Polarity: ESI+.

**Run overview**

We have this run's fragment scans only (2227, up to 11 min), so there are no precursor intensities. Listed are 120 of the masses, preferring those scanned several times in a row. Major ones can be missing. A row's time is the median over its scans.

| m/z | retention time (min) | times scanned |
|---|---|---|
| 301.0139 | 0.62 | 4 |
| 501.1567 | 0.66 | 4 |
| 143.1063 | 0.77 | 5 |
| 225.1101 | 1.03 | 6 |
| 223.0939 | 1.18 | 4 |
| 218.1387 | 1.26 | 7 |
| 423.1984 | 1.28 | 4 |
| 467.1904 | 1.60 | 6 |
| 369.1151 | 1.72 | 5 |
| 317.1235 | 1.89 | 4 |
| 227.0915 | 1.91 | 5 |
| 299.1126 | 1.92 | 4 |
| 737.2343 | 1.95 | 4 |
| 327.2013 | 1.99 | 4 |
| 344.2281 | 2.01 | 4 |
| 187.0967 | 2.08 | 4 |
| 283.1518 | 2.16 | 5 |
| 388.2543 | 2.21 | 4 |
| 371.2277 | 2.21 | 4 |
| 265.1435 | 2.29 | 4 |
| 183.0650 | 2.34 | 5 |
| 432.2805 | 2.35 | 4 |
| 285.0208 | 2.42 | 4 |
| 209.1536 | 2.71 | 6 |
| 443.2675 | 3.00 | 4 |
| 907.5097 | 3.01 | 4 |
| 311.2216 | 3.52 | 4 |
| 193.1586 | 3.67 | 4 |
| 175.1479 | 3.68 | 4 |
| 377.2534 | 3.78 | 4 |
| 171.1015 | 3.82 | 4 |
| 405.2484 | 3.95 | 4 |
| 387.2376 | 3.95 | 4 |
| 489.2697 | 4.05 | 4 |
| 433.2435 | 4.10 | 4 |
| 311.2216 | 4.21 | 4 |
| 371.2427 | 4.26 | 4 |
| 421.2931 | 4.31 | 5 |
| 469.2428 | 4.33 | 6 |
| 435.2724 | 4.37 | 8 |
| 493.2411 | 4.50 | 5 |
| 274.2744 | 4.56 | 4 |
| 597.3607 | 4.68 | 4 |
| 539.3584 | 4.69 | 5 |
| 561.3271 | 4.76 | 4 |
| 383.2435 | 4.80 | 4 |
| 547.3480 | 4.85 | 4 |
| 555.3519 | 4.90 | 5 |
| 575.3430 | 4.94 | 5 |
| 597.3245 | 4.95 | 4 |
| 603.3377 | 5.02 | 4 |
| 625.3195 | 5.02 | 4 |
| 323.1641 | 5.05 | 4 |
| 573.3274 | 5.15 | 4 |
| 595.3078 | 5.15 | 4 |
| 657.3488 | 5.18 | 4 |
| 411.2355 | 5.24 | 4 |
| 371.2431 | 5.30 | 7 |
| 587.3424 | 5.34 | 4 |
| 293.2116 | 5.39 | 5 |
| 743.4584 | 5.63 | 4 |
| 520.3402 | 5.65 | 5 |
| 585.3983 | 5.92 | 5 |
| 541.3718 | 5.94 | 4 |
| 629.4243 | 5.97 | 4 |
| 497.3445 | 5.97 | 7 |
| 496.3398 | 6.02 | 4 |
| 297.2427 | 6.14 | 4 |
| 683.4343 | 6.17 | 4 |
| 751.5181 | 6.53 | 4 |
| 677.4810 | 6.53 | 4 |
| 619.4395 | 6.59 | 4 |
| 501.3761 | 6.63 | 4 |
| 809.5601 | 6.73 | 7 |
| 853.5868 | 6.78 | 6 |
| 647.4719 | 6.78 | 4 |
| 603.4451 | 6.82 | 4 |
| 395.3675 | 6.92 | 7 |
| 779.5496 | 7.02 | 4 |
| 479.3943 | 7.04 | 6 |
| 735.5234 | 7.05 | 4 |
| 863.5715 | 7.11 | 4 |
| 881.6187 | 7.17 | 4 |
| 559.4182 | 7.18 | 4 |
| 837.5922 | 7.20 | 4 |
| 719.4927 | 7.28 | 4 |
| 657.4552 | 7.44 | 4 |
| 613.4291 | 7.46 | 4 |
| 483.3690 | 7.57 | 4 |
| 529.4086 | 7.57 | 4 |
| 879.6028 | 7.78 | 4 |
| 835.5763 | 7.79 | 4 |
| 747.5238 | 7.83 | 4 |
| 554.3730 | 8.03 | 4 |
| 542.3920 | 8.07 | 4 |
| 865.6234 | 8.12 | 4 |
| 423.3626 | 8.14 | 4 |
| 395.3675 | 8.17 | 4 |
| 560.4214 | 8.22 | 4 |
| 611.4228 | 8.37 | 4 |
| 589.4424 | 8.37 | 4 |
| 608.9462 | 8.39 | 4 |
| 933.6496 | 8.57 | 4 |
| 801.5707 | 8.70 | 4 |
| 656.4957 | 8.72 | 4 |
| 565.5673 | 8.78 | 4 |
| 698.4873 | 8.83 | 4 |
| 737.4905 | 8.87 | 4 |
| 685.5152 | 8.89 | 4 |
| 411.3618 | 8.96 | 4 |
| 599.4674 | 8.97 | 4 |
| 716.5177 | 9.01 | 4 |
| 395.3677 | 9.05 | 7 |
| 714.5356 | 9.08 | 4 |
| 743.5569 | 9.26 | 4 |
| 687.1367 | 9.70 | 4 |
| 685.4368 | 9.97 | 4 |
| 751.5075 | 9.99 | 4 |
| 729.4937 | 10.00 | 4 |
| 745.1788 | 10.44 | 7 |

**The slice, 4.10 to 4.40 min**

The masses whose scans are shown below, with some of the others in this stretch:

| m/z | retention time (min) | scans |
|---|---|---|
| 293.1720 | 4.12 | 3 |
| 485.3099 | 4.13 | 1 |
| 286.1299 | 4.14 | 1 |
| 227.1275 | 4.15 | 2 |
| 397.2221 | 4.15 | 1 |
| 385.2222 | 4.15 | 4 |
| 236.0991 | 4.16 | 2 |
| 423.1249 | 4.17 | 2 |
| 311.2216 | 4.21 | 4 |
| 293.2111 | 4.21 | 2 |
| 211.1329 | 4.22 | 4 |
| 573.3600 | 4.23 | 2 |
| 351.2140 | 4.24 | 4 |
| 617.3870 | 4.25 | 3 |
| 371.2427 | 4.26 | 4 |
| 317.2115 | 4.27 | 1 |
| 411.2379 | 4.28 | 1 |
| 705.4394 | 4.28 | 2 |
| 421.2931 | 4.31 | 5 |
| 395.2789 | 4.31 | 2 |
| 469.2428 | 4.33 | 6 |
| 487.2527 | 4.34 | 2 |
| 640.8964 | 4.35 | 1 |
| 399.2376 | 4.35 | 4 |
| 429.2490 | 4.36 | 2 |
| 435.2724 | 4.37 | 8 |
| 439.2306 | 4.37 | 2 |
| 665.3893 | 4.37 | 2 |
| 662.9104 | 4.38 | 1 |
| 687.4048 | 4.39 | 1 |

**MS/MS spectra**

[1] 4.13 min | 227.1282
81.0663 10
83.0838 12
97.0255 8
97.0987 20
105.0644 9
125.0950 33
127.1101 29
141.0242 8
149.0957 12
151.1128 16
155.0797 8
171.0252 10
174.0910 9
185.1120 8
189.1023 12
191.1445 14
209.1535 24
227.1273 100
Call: Best ion formula, uncertain: C12H19O4+. This scan alone may not settle the call.

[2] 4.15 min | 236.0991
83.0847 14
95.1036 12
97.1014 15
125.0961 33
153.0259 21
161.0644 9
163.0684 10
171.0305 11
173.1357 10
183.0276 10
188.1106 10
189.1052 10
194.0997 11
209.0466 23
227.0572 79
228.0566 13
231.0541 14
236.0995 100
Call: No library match. Formula: undetermined.

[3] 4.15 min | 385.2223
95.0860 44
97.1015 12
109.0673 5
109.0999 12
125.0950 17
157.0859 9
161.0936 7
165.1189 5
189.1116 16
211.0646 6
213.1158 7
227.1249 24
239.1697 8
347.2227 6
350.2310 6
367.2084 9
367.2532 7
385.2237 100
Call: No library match. Formula: undetermined. Fragments with one fitting formula: 157.0859 C8H13O3+, 97.1015 C7H13+.

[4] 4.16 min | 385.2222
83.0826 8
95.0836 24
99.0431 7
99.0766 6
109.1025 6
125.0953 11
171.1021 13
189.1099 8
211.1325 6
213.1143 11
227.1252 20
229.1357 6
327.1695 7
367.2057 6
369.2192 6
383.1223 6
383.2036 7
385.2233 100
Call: Best ion formula, uncertain: C20H33O7+.

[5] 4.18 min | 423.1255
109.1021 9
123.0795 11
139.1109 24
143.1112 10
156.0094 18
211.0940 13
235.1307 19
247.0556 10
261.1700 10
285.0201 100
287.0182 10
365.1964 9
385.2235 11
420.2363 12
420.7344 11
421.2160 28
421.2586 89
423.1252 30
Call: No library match. Formula: undetermined.

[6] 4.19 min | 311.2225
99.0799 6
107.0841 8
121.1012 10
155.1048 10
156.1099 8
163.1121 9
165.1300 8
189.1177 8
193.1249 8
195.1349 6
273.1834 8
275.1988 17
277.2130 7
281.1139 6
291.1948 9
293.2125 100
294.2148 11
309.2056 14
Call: Best ion formula, uncertain: C18H31O4+.

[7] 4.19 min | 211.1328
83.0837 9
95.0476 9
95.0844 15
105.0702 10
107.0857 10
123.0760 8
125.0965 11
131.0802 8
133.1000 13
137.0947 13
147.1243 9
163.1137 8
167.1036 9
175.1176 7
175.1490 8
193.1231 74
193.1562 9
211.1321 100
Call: Ion formula C12H19O3+; adduct and structure open.

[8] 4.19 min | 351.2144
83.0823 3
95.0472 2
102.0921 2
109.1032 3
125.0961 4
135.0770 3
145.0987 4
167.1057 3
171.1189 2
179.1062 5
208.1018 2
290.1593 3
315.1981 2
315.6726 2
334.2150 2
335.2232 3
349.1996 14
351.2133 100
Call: Best ion formula, uncertain: C18H32NaO5+. This scan alone may not settle the call.

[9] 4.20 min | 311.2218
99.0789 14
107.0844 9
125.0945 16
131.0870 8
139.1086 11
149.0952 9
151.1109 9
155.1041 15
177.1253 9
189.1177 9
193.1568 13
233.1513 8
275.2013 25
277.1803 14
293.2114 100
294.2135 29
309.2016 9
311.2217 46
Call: Likely formula C18H30O4 ([M+H]+, ion C18H31O4+).

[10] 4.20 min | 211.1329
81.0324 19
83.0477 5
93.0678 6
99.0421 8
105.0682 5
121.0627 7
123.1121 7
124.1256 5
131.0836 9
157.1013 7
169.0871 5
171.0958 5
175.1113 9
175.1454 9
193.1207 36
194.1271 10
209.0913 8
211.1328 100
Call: Best ion formula, uncertain: C12H19O3+.

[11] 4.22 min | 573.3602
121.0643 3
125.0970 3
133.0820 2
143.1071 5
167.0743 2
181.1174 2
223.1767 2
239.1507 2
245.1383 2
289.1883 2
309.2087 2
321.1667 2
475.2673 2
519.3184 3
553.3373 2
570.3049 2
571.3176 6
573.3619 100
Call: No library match. Formula: undetermined. Fragments with one fitting formula: 121.0643 C8H9O+.

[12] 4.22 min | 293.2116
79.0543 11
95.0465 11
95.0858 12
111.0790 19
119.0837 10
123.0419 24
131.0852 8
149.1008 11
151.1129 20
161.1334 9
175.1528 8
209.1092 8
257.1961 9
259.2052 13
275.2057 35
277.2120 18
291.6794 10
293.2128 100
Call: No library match. Formula: undetermined. Fragments with one fitting formula: 131.0852 C10H11+, 95.0858 C7H11+, 79.0543 C6H7+.

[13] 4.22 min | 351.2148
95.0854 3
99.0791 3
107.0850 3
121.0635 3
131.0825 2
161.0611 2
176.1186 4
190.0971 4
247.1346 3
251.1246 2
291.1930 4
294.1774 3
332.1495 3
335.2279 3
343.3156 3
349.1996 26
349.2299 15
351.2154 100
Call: Best ion formula, uncertain: C20H31O5+. This scan alone may not settle the call.

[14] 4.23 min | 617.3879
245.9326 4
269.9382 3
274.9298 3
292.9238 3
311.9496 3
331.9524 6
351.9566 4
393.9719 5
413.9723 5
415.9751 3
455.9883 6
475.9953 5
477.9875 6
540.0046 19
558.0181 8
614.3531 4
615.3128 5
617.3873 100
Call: Best ion formula, uncertain: C30H58NaO11+. This scan alone may not settle the call.

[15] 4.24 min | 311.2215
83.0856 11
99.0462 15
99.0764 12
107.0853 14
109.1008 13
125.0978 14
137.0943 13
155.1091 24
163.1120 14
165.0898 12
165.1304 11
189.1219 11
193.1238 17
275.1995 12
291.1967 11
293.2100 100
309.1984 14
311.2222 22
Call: Likely formula C18H30O4 ([M+H]+, ion C18H31O4+).
Annotated peaks: 83.0856 C6H11+; 107.0853 C8H11+; 109.1008 C8H13+; 163.1120 C11H15O+; 165.0898 C10H13O2+; 275.1995 C18H27O2+; 293.2100 C18H29O3+; 311.2222 precursor

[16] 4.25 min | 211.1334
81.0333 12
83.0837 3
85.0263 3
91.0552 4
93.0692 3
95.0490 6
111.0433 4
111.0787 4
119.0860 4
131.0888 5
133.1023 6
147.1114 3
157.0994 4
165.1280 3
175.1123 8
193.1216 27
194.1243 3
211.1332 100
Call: Ion formula C12H19O3+; adduct and structure open.
Possible structures for C12H18O3 [M+H]+ (probability): Jasmonic acid, CCC=CCC1C(=O)CCC1CC(=O)O 26%; none of these 74%
Annotated peaks: 81.0333 C5H5O+; 93.0692 C7H9+; 95.0490 C6H7O+; 111.0433 C6H7O2+; 119.0860 C9H11+; 165.1280 C11H17O+; 175.1123 C12H15O+; 193.1216 C12H17O2+; 211.1332 precursor

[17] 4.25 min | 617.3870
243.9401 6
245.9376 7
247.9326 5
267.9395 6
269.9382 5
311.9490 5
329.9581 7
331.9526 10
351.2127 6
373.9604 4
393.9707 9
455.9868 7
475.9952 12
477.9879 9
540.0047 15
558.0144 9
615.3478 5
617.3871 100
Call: Best ion formula, uncertain: C30H58NaO11+. This scan alone may not settle the call.

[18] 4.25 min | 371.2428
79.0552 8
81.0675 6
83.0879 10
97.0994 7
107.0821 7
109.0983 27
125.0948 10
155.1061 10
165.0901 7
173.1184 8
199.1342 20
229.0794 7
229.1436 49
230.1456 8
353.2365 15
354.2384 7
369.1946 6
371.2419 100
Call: Best ion formula, uncertain: C20H35O6+.

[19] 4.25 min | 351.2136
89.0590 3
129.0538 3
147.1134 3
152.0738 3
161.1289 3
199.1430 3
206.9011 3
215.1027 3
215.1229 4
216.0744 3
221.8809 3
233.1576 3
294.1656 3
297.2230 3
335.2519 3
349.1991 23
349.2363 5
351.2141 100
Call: Best ion formula, uncertain: C18H32NaO5+. This scan alone may not settle the call.

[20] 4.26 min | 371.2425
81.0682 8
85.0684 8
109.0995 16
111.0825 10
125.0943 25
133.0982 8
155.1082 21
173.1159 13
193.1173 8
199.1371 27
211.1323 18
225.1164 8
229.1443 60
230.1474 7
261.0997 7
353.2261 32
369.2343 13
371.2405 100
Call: Best ion formula, uncertain: C20H35O6+.

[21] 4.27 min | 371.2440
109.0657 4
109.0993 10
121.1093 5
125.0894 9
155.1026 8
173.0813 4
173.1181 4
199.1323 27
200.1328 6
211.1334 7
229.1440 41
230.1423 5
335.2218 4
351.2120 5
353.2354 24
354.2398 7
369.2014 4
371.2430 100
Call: Best ion formula, uncertain: C20H35O6+. This scan alone may not settle the call.

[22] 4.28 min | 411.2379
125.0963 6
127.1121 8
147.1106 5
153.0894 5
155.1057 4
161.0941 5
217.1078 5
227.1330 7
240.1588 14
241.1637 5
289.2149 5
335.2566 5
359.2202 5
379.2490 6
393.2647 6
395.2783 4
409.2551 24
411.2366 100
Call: Best ion formula, uncertain: C22H35O7+. This scan alone may not settle the call.

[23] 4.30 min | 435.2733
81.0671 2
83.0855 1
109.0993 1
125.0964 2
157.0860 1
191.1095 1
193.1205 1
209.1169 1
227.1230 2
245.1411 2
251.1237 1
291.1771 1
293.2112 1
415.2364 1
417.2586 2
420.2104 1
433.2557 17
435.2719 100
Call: Best ion formula, uncertain: C23H40NaO6+. This scan alone may not settle the call.

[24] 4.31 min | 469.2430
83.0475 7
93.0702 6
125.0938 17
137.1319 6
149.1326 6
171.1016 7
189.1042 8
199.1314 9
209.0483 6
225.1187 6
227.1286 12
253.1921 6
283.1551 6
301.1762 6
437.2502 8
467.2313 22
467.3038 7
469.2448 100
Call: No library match. Formula: undetermined. Fragments with one fitting formula: 171.1016 C9H15O3+, 149.1326 C11H17+, 137.1319 C10H17+, 93.0702 C7H9+.

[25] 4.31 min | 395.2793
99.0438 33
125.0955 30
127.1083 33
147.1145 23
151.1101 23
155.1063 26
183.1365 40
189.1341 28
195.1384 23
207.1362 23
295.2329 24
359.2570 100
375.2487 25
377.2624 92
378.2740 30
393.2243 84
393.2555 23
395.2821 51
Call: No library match. Formula: undetermined. Neutral losses: 2 H2O to 359.2570. Fragments with one fitting formula: 155.1063 C9H15O2+, 125.0955 C8H13O+, 99.0438 C5H7O2+.

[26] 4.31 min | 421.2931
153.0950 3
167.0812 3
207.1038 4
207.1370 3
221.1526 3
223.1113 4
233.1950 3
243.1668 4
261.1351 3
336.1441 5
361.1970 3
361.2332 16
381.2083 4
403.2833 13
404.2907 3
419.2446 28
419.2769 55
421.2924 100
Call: Best ion formula, uncertain: C25H41O5+. This scan alone may not settle the call.

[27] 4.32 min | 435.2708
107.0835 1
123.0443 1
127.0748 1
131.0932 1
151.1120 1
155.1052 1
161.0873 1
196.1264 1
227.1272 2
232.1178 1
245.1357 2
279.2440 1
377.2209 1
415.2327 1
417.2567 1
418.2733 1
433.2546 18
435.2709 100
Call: Best ion formula, uncertain: C23H40NaO6+. This scan alone may not settle the call.

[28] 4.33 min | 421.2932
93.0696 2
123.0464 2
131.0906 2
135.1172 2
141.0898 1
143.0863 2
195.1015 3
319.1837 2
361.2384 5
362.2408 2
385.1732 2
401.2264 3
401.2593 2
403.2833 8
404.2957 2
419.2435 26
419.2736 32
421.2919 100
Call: Best ion formula, uncertain: C25H41O5+. This scan alone may not settle the call.

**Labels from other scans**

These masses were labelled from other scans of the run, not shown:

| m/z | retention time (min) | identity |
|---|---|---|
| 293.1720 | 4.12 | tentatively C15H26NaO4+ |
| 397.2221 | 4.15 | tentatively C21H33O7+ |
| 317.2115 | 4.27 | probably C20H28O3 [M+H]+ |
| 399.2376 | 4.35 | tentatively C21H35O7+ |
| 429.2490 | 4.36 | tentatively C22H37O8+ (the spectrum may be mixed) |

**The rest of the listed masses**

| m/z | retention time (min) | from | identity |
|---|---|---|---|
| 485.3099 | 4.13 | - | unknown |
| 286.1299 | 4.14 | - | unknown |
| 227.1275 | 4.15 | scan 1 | tentatively C12H19O4+ |
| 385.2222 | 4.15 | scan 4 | tentatively C20H33O7+ |
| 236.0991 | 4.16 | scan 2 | unknown |
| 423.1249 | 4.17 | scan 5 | unknown |
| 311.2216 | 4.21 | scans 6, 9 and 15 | probably C18H30O4 [M+H]+ |
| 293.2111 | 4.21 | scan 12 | unknown |
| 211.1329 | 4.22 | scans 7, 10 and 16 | probably C12H19O3+ |
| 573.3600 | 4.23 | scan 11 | unknown |
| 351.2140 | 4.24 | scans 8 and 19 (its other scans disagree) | tentatively C18H32NaO5+ |
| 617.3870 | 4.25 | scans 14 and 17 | tentatively C30H58NaO11+ |
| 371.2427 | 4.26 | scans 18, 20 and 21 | tentatively C20H35O6+ |
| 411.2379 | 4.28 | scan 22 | tentatively C22H35O7+ |
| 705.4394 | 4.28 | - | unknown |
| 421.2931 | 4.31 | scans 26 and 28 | tentatively C25H41O5+ |
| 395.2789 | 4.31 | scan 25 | unknown |
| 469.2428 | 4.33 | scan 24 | unknown |
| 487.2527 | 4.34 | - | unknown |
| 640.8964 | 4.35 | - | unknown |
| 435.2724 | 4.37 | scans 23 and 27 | tentatively C23H40NaO6+ |
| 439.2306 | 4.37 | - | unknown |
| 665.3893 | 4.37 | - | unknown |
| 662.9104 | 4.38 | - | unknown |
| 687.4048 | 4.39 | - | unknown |